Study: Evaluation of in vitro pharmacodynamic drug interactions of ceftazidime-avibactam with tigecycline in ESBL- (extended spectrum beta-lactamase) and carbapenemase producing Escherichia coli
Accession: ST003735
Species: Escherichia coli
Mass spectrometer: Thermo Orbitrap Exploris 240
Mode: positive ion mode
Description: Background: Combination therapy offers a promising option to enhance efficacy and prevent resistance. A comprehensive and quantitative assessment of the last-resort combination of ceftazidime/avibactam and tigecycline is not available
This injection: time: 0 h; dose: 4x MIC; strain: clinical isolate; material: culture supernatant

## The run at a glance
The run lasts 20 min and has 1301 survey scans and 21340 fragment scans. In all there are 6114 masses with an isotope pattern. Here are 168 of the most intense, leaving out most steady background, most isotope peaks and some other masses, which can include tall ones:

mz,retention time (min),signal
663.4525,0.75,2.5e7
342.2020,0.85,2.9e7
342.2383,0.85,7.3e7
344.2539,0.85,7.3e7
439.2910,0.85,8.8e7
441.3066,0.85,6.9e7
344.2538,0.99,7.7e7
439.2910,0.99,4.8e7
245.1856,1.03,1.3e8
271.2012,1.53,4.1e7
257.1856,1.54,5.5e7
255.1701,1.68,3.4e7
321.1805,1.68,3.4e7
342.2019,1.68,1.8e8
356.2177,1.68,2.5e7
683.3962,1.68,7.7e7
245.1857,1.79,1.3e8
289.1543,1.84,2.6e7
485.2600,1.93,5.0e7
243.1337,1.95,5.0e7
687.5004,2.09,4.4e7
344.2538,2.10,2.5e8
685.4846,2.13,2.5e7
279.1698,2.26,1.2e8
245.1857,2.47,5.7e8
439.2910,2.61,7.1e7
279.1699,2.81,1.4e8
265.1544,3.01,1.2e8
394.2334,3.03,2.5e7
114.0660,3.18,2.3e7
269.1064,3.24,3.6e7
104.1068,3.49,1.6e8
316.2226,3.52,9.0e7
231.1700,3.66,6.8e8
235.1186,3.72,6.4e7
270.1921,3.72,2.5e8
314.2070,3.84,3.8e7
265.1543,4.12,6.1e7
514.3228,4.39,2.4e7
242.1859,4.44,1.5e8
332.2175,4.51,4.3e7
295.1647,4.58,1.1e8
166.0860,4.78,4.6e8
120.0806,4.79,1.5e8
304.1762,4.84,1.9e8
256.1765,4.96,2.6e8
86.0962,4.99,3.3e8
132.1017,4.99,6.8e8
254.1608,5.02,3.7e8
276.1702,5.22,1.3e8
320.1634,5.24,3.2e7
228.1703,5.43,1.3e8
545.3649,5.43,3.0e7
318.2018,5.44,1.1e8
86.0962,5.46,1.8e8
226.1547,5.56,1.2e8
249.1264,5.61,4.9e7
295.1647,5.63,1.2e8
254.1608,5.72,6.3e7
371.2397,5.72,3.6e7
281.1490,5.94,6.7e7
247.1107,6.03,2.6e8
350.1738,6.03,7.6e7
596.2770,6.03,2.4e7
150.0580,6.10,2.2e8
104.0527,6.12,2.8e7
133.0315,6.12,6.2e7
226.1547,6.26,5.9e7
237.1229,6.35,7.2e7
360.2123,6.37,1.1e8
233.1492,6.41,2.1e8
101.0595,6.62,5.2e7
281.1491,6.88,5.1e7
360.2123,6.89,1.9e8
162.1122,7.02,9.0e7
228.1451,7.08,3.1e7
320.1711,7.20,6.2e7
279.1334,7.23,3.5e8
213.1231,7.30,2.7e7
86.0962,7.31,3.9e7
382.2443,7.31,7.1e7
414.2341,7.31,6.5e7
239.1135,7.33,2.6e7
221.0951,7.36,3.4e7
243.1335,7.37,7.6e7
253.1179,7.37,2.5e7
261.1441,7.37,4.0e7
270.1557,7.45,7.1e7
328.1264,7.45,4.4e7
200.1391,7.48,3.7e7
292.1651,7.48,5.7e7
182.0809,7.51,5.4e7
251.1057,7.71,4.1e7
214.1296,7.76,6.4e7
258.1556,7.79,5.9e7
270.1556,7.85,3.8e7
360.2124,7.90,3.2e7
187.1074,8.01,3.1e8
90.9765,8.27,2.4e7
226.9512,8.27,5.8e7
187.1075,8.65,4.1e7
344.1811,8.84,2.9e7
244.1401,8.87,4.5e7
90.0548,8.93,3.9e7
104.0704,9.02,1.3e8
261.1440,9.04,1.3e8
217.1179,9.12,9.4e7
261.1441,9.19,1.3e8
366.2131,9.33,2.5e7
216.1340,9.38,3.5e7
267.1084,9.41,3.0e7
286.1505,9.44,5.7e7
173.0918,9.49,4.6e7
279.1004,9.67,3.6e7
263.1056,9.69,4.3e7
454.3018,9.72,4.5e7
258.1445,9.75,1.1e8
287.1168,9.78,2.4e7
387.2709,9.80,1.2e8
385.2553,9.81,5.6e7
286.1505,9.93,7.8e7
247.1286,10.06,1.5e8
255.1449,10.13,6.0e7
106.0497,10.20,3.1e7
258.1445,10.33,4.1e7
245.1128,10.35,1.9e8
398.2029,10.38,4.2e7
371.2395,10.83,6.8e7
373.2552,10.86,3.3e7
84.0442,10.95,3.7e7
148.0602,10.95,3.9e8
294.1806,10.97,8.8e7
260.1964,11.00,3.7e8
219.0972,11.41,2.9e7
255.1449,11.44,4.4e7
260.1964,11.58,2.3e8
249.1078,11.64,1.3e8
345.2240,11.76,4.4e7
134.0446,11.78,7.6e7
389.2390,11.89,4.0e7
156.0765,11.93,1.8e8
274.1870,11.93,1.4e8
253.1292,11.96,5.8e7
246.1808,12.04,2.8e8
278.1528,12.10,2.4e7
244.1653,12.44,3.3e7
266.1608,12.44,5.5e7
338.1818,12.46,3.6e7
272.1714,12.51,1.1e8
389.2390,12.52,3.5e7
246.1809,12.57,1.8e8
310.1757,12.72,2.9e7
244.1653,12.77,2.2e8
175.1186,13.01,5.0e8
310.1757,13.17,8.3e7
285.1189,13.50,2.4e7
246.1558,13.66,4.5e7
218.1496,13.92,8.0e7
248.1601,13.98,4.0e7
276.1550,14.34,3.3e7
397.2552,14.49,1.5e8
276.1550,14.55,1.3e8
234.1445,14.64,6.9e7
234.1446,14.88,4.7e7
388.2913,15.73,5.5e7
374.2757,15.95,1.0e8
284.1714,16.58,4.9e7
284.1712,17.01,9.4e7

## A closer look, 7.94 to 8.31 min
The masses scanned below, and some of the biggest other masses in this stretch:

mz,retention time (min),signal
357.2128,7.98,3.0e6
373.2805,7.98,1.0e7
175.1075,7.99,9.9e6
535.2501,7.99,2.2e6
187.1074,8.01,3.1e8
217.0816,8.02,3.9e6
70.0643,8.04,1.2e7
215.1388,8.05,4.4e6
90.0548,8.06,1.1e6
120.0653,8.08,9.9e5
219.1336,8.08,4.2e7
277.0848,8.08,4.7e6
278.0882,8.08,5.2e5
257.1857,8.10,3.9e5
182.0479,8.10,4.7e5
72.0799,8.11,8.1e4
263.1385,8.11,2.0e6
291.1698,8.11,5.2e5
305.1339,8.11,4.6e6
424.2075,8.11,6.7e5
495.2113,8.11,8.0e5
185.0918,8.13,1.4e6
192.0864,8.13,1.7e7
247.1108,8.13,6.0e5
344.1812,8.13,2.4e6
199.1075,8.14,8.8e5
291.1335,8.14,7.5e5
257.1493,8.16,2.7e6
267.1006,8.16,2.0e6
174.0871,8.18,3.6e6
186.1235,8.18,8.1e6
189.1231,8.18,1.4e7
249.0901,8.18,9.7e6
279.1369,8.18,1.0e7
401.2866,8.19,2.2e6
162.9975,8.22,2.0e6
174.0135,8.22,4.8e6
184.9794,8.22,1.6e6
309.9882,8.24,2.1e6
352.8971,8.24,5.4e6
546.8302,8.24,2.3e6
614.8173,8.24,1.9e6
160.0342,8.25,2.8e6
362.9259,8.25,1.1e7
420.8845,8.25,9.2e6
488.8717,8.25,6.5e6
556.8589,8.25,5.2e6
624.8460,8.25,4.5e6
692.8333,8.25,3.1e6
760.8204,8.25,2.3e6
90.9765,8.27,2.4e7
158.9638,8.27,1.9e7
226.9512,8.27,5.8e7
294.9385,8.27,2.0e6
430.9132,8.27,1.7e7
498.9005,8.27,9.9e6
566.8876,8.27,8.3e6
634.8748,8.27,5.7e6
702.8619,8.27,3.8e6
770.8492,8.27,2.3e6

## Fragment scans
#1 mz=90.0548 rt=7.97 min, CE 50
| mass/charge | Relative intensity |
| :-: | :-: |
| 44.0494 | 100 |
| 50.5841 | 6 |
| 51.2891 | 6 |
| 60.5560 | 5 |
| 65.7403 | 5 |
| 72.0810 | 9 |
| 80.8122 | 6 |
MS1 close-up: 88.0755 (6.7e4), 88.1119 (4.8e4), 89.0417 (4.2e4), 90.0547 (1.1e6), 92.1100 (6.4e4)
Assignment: [M+H]+ of C3H7NO2; best candidate, uncertain: Alanine, CC(N)C(=O)O. Class: Carboxylic acids and derivatives.
Possible structures for C3H7NO2 [M+H]+ (probability): Alanine, CC(N)C(=O)O: 51% | Sarcosine, CNCC(=O)O: 13% | other: 36%
Peak assignments: 44.0494: C2H6N+

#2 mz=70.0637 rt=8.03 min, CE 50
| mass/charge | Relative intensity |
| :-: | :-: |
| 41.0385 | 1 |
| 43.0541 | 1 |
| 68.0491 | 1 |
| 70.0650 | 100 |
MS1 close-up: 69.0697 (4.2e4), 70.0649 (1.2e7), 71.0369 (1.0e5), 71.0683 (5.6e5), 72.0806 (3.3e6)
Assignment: Ion formula probably C4H8N+.
Peak assignments: 70.0650: precursor | 43.0541: C3H7+ | 41.0385: C3H5+

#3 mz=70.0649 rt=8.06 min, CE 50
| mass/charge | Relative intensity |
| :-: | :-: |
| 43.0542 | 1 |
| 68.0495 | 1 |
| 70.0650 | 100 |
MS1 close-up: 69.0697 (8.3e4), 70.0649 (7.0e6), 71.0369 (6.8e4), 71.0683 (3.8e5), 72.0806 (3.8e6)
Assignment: Composition C4H8N+; not identified further. May be an in-source fragment.
Peak assignments: 70.0650: precursor | 43.0542: C3H7+

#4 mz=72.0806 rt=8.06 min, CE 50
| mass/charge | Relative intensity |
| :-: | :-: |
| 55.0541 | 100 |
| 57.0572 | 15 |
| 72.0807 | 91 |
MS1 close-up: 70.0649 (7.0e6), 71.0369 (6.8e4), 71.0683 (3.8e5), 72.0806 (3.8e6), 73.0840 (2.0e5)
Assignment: Composition C4H10N+; not identified further.
Peak assignments: 72.0807: precursor | 55.0541: C4H7+

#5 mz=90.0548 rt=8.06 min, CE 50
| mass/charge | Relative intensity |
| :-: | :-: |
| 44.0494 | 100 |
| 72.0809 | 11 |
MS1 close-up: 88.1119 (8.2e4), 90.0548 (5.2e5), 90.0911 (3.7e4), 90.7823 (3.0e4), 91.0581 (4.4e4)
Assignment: [M+H]+ of C3H7NO2; best candidate, uncertain: Alanine, CC(N)C(=O)O. Class: Carboxylic acids and derivatives.
Possible structures for C3H7NO2 [M+H]+ (probability): Alanine, CC(N)C(=O)O: 51% | Sarcosine, CNCC(=O)O: 13% | other: 36%
Peak assignments: 44.0494: C2H6N+

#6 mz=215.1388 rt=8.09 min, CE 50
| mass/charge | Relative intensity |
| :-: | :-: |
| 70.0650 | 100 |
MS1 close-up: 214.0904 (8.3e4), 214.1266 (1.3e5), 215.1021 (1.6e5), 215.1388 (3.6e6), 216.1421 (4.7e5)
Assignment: Likely H-Pro-Val-OH, CC(C)C(NC(=O)C1CCCN1)C(=O)O or a close isomer (C10H18N2O3, [M+H]+). Class: Carboxylic acids and derivatives.
Peak assignments: 70.0650: C4H8N+

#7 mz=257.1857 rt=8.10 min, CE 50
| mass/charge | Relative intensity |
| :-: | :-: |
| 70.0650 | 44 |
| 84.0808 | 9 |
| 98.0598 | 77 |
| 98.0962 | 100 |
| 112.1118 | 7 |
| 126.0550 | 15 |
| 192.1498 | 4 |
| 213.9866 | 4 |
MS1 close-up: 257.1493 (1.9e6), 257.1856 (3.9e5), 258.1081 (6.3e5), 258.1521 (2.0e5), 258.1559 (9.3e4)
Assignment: Ion formula probably C13H25N2O3+. The spectrum may be mixed.
Peak assignments: 126.0550: C6H8NO2+ | 112.1118: C7H14N+ | 98.0962: C6H12N+ | 98.0598: C5H8NO+ | 84.0808: C5H10N+ | 70.0650: C4H8N+

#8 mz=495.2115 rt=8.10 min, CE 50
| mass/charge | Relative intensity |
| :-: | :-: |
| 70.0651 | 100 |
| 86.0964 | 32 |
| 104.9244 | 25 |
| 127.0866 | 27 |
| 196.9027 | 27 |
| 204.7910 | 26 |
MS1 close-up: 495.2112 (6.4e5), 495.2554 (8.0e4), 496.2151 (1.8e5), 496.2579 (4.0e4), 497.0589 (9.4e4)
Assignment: Fragments with one fitting formula: 127.0866 C6H11N2O+, 86.0964 C5H12N+, 70.0651 C4H8N+. Candidate ion formulas, none certain: C27H31N2O7+ 0.30.

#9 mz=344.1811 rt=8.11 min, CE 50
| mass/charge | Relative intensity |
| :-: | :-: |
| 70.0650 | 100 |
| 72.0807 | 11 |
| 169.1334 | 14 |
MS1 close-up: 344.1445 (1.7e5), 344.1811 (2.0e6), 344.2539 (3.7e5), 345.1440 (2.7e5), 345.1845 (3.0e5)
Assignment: Likely Pro-Val-Glu, CC(C)C(NC(=O)C1CCCN1)C(=O)NC(CCC(=O)O)C(=O)O or a close isomer (C15H25N3O6, [M+H]+).
Peak assignments: 169.1334: C9H17N2O+ | 72.0807: C4H10N+ | 70.0650: C4H8N+

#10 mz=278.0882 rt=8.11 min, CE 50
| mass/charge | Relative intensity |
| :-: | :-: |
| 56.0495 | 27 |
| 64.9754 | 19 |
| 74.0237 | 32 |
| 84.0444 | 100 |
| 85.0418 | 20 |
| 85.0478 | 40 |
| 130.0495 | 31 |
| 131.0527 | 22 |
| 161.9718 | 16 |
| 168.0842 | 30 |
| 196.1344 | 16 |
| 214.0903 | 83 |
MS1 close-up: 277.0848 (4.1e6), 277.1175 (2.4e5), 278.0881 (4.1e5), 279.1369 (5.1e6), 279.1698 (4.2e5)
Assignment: Composition C10H17N2O5S+; not identified further. Class: Carboxylic acids and derivatives. What was isolated is the M+1 isotope of that ion.

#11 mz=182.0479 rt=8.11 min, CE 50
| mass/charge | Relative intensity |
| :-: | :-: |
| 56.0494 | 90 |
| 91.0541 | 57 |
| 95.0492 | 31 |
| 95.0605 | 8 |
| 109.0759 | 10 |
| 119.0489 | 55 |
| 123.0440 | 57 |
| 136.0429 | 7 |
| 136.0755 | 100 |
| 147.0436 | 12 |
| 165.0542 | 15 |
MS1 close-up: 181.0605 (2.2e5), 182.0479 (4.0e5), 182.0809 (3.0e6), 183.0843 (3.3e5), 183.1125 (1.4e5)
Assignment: Ion formula probably C5H12NO4S+. Some main peaks are unassigned, so the spectrum may be mixed. The spectrum may be mixed.

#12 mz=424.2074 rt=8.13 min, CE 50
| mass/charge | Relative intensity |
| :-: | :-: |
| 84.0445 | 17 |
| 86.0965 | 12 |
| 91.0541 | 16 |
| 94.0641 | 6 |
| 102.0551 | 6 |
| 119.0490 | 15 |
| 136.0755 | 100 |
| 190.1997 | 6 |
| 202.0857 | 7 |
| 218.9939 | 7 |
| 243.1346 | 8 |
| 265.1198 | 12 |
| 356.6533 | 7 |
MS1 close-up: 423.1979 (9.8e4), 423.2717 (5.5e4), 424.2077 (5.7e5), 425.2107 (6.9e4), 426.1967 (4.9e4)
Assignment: Tentatively Tyr-Ile-Glu, CCC(C)C(NC(=O)C(N)Cc1ccc(O)cc1)C(=O)NC(CCC(=O)O)C(=O)O or a related isomer (C20H29N3O7, [M+H]+). Class: Polypeptides.
Peak assignments: 243.1346: C11H19N2O4+ | 202.0857: C12H12NO2+ | 136.0755: C8H10NO+ | 119.0490: C8H7O+ | 102.0551: C4H8NO2+ | 94.0641: C6H8N+ | 91.0541: C7H7+ | 86.0965: C5H12N+ | 84.0445: C4H6NO+

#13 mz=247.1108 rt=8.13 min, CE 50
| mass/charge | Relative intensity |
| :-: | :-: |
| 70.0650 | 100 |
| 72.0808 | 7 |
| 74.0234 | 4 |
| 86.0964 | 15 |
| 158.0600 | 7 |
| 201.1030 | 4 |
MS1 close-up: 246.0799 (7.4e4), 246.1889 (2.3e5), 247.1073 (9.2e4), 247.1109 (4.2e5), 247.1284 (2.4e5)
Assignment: Likely Methionylproline, CSCCC(N)C(=O)N1CCCC1C(=O)O or a close isomer (C10H18N2O3S, [M+H]+). Class: Carboxylic acids and derivatives.
Peak assignments: 86.0964: C5H12N+ | 74.0234: C2H4NO2+ | 72.0808: C4H10N+ | 70.0650: C4H8N+

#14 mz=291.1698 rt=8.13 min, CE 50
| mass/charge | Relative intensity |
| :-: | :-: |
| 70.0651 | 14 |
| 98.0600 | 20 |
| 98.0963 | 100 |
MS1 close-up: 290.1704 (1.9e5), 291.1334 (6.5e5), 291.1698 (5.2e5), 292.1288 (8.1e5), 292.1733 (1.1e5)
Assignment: Tentatively ethyl piperidinoacetylaminobenzoate, CCOC(=O)c1ccc(NC(=O)CN2CCCCC2)cc1 or a related isomer (C16H22N2O3, [M+H]+). The spectrum may be mixed.
Possible structures for C16H22N2O3 [M+H]+ (probability): ethyl piperidinoacetylaminobenzoate, CCOC(=O)c1ccc(NC(=O)CN2CCCCC2)cc1: 38% | CN1CCCCC1C(=O)NC(Cc1ccccc1)C(=O)O: 5% | other: 57%
Peak assignments: 98.0963: C6H12N+ | 98.0600: C5H8NO+ | 70.0651: C4H8N+

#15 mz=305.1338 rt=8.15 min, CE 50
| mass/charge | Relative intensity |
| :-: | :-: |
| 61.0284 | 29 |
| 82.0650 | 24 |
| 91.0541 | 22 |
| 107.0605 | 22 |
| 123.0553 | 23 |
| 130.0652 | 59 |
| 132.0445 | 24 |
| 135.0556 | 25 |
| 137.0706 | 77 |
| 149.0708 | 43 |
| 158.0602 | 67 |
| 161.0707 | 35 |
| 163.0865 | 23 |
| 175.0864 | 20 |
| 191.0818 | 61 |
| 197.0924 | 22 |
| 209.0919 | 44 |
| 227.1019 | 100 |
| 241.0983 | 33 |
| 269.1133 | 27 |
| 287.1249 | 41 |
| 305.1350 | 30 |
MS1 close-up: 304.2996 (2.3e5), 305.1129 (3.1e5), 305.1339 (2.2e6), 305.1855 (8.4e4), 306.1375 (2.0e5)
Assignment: Likely Deoxyfructosazine, OCC(O)C(O)Cc1cnc(C(O)C(O)C(O)CO)cn1 or a close isomer (C12H20N2O7, [M+H]+). Class: Diazines.
Possible structures for C12H20N2O7 [M+H]+ (probability): Deoxyfructosazine, OCC(O)C(O)Cc1cnc(C(O)C(O)C(O)CO)cn1: 30% | OCC(O)C(O)Cc1cncc(C(O)C(O)C(O)CO)n1: 11% | other: 59%
Peak assignments: 305.1350: precursor | 269.1133: C12H17N2O5+ | 227.1019: C10H15N2O4+ | 209.0919: C10H13N2O3+ | 197.0924: C9H13N2O3+ | 191.0818: C10H11N2O2+ | 175.0864: C10H11N2O+ | 163.0865: C9H11N2O+ | 161.0707: C9H9N2O+ | 158.0602: C10H8NO+ | 149.0708: C8H9N2O+ | 137.0706: C7H9N2O+ | 135.0556: C7H7N2O+ | 132.0445: C8H6NO+ | 130.0652: C9H8N+ | 123.0553: C6H7N2O+ | 107.0605: C6H7N2+ | 91.0541: C7H7+ | 82.0650: C5H8N+ | 61.0284: C2H5O2+

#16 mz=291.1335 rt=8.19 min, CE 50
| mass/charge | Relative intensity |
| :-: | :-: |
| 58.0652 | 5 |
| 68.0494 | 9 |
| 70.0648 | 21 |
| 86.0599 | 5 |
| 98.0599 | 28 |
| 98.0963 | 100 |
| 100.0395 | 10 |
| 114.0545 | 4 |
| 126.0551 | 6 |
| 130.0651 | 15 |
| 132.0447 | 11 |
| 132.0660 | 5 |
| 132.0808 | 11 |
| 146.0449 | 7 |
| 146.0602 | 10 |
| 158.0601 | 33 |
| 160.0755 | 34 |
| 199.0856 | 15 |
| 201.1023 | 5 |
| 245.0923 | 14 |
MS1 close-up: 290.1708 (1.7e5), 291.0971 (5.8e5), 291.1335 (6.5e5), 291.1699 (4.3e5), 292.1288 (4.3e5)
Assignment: Ion C15H19N2O4+, likely [M+H]+ of C15H18N2O4; structure open. The spectrum may be mixed.
Peak assignments: 245.0923: C13H13N2O3+ | 201.1023: C12H13N2O+ | 199.0856: C12H11N2O+ | 160.0755: C10H10NO+ | 158.0601: C10H8NO+ | 146.0602: C9H8NO+ | 146.0449: C5H8NO4+ | 132.0808: C9H10N+ | 132.0660: C5H10NO3+ | 132.0447: C8H6NO+ | 130.0651: C9H8N+ | 126.0551: C6H8NO2+ | 114.0545: C5H8NO2+ | 100.0395: C4H6NO2+ | 98.0963: C6H12N+ | 98.0599: C5H8NO+ | 86.0599: C4H8NO+ | 70.0648: C4H8N+ | 68.0494: C4H6N+ | 58.0652: C3H8N+

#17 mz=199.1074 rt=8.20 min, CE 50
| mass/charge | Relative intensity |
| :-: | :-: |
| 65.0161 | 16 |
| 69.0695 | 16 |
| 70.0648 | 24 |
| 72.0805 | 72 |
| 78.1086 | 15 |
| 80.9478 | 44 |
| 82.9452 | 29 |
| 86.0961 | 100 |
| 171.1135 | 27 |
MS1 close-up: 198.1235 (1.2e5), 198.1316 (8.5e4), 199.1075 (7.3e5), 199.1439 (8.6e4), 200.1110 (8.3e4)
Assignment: Ion formula probably C9H15N2O3+.
Peak assignments: 171.1135: C8H15N2O2+ | 86.0961: C5H12N+ | 72.0805: C4H10N+ | 70.0648: C4H8N+ | 69.0695: C5H9+

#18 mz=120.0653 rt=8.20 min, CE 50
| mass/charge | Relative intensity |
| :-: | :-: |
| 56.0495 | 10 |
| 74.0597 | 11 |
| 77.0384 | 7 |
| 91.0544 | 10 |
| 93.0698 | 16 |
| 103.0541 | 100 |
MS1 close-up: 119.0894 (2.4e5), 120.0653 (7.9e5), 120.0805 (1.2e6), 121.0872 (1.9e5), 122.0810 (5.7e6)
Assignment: Composition C4H10NO3+; not identified further. The spectrum may be mixed.

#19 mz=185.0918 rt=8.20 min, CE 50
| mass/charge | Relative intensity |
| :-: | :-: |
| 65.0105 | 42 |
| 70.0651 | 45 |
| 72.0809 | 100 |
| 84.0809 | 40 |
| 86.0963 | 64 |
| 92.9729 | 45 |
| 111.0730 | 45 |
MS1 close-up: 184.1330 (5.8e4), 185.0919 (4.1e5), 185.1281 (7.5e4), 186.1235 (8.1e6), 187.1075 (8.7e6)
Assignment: Ion formula probably C8H13N2O3+.
Peak assignments: 86.0963: C5H12N+ | 84.0809: C5H10N+ | 72.0809: C4H10N+ | 70.0651: C4H8N+

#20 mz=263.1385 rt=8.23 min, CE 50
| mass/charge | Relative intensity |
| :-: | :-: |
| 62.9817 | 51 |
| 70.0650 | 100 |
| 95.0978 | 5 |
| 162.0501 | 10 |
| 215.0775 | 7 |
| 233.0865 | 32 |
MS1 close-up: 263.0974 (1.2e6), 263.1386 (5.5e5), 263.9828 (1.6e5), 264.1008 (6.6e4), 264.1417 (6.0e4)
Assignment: Likely Prolylyphenylalanine, O=C(O)C(Cc1ccccc1)NC(=O)C1CCCN1 or a close isomer (C14H18N2O3, [M+H]+). Class: Carboxylic acids and derivatives. The spectrum may be mixed.
Peak assignments: 70.0650: C4H8N+

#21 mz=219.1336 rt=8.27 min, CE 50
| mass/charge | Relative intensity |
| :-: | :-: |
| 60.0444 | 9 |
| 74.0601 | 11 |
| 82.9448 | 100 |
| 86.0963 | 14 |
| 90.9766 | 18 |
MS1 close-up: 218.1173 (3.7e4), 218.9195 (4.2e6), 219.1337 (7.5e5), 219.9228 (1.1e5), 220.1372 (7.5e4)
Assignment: Ion C9H19N2O4+, likely [M+H]+ of C9H18N2O4; structure open. Some main peaks are unassigned, so the spectrum may be mixed. The spectrum may be mixed.

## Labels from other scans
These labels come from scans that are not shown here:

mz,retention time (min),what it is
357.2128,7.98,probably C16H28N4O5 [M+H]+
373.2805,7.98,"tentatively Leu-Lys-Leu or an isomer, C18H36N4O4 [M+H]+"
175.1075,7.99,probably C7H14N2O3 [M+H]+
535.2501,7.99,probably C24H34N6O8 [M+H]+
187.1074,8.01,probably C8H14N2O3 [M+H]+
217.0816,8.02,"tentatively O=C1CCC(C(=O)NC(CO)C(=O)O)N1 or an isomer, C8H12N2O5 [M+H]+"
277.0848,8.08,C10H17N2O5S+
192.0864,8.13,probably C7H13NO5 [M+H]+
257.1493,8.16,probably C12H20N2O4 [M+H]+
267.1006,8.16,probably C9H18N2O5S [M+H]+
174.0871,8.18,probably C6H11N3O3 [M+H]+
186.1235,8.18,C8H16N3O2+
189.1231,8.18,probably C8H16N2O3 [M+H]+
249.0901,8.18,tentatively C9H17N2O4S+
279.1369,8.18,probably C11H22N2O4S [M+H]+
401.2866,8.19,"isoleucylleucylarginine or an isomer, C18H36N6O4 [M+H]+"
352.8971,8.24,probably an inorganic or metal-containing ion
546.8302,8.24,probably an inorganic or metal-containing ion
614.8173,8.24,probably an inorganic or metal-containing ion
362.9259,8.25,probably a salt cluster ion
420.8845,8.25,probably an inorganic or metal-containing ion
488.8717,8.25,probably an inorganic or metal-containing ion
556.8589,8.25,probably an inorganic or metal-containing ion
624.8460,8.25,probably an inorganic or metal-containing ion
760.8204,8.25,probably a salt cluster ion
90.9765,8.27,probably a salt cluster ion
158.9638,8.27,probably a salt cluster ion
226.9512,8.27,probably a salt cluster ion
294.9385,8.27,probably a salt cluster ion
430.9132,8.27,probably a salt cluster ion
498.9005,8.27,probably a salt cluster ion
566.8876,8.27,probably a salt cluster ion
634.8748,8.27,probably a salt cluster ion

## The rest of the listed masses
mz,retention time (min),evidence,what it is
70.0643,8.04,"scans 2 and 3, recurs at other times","tentatively C4H8N+ (perhaps background, or a peak's tail)"
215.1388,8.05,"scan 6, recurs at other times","likely H-Pro-Val-OH or an isomer, C10H18N2O3 [M+H]+ (perhaps background, or a peak's tail)"
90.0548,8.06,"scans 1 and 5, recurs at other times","tentatively Alanine, C3H7NO2 [M+H]+ (perhaps background, or a peak's tail)"
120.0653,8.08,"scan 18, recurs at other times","probably C4H10NO3+ (the spectrum may be mixed) (perhaps background, or a peak's tail)"
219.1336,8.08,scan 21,probably C9H18N2O4 [M+H]+ (the spectrum may be mixed)
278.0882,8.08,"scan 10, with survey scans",probably an isotope peak of 277.0848
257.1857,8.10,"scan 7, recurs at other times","tentatively C13H25N2O3+ (the spectrum may be mixed) (perhaps background, or a peak's tail)"
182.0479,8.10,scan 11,tentatively C5H12NO4S+ (the spectrum may be mixed)
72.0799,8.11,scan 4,C4H10N+
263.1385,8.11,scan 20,"likely Prolylyphenylalanine or an isomer, C14H18N2O3 [M+H]+ (the spectrum may be mixed)"
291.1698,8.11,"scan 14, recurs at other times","tentatively ethyl piperidinoacetylaminobenzoate or an isomer, C16H22N2O3 [M+H]+ (the spectrum may be mixed) (perhaps background, or a peak's tail)"
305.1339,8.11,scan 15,"likely Deoxyfructosazine or an isomer, C12H20N2O7 [M+H]+"
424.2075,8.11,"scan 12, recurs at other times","tentatively Tyr-Ile-Glu or an isomer, C20H29N3O7 [M+H]+ (perhaps background, or a peak's tail)"
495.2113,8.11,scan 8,unassigned
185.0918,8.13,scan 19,tentatively C8H13N2O3+
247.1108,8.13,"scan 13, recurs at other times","likely Methionylproline or an isomer, C10H18N2O3S [M+H]+ (perhaps background, or a peak's tail)"
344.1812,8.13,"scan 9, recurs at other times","likely Pro-Val-Glu or an isomer, C15H25N3O6 [M+H]+ (perhaps background, or a peak's tail)"
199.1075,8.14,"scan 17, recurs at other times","tentatively C9H15N2O3+ (perhaps background, or a peak's tail)"
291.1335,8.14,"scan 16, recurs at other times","probably C15H18N2O4 [M+H]+ (the spectrum may be mixed) (perhaps background, or a peak's tail)"
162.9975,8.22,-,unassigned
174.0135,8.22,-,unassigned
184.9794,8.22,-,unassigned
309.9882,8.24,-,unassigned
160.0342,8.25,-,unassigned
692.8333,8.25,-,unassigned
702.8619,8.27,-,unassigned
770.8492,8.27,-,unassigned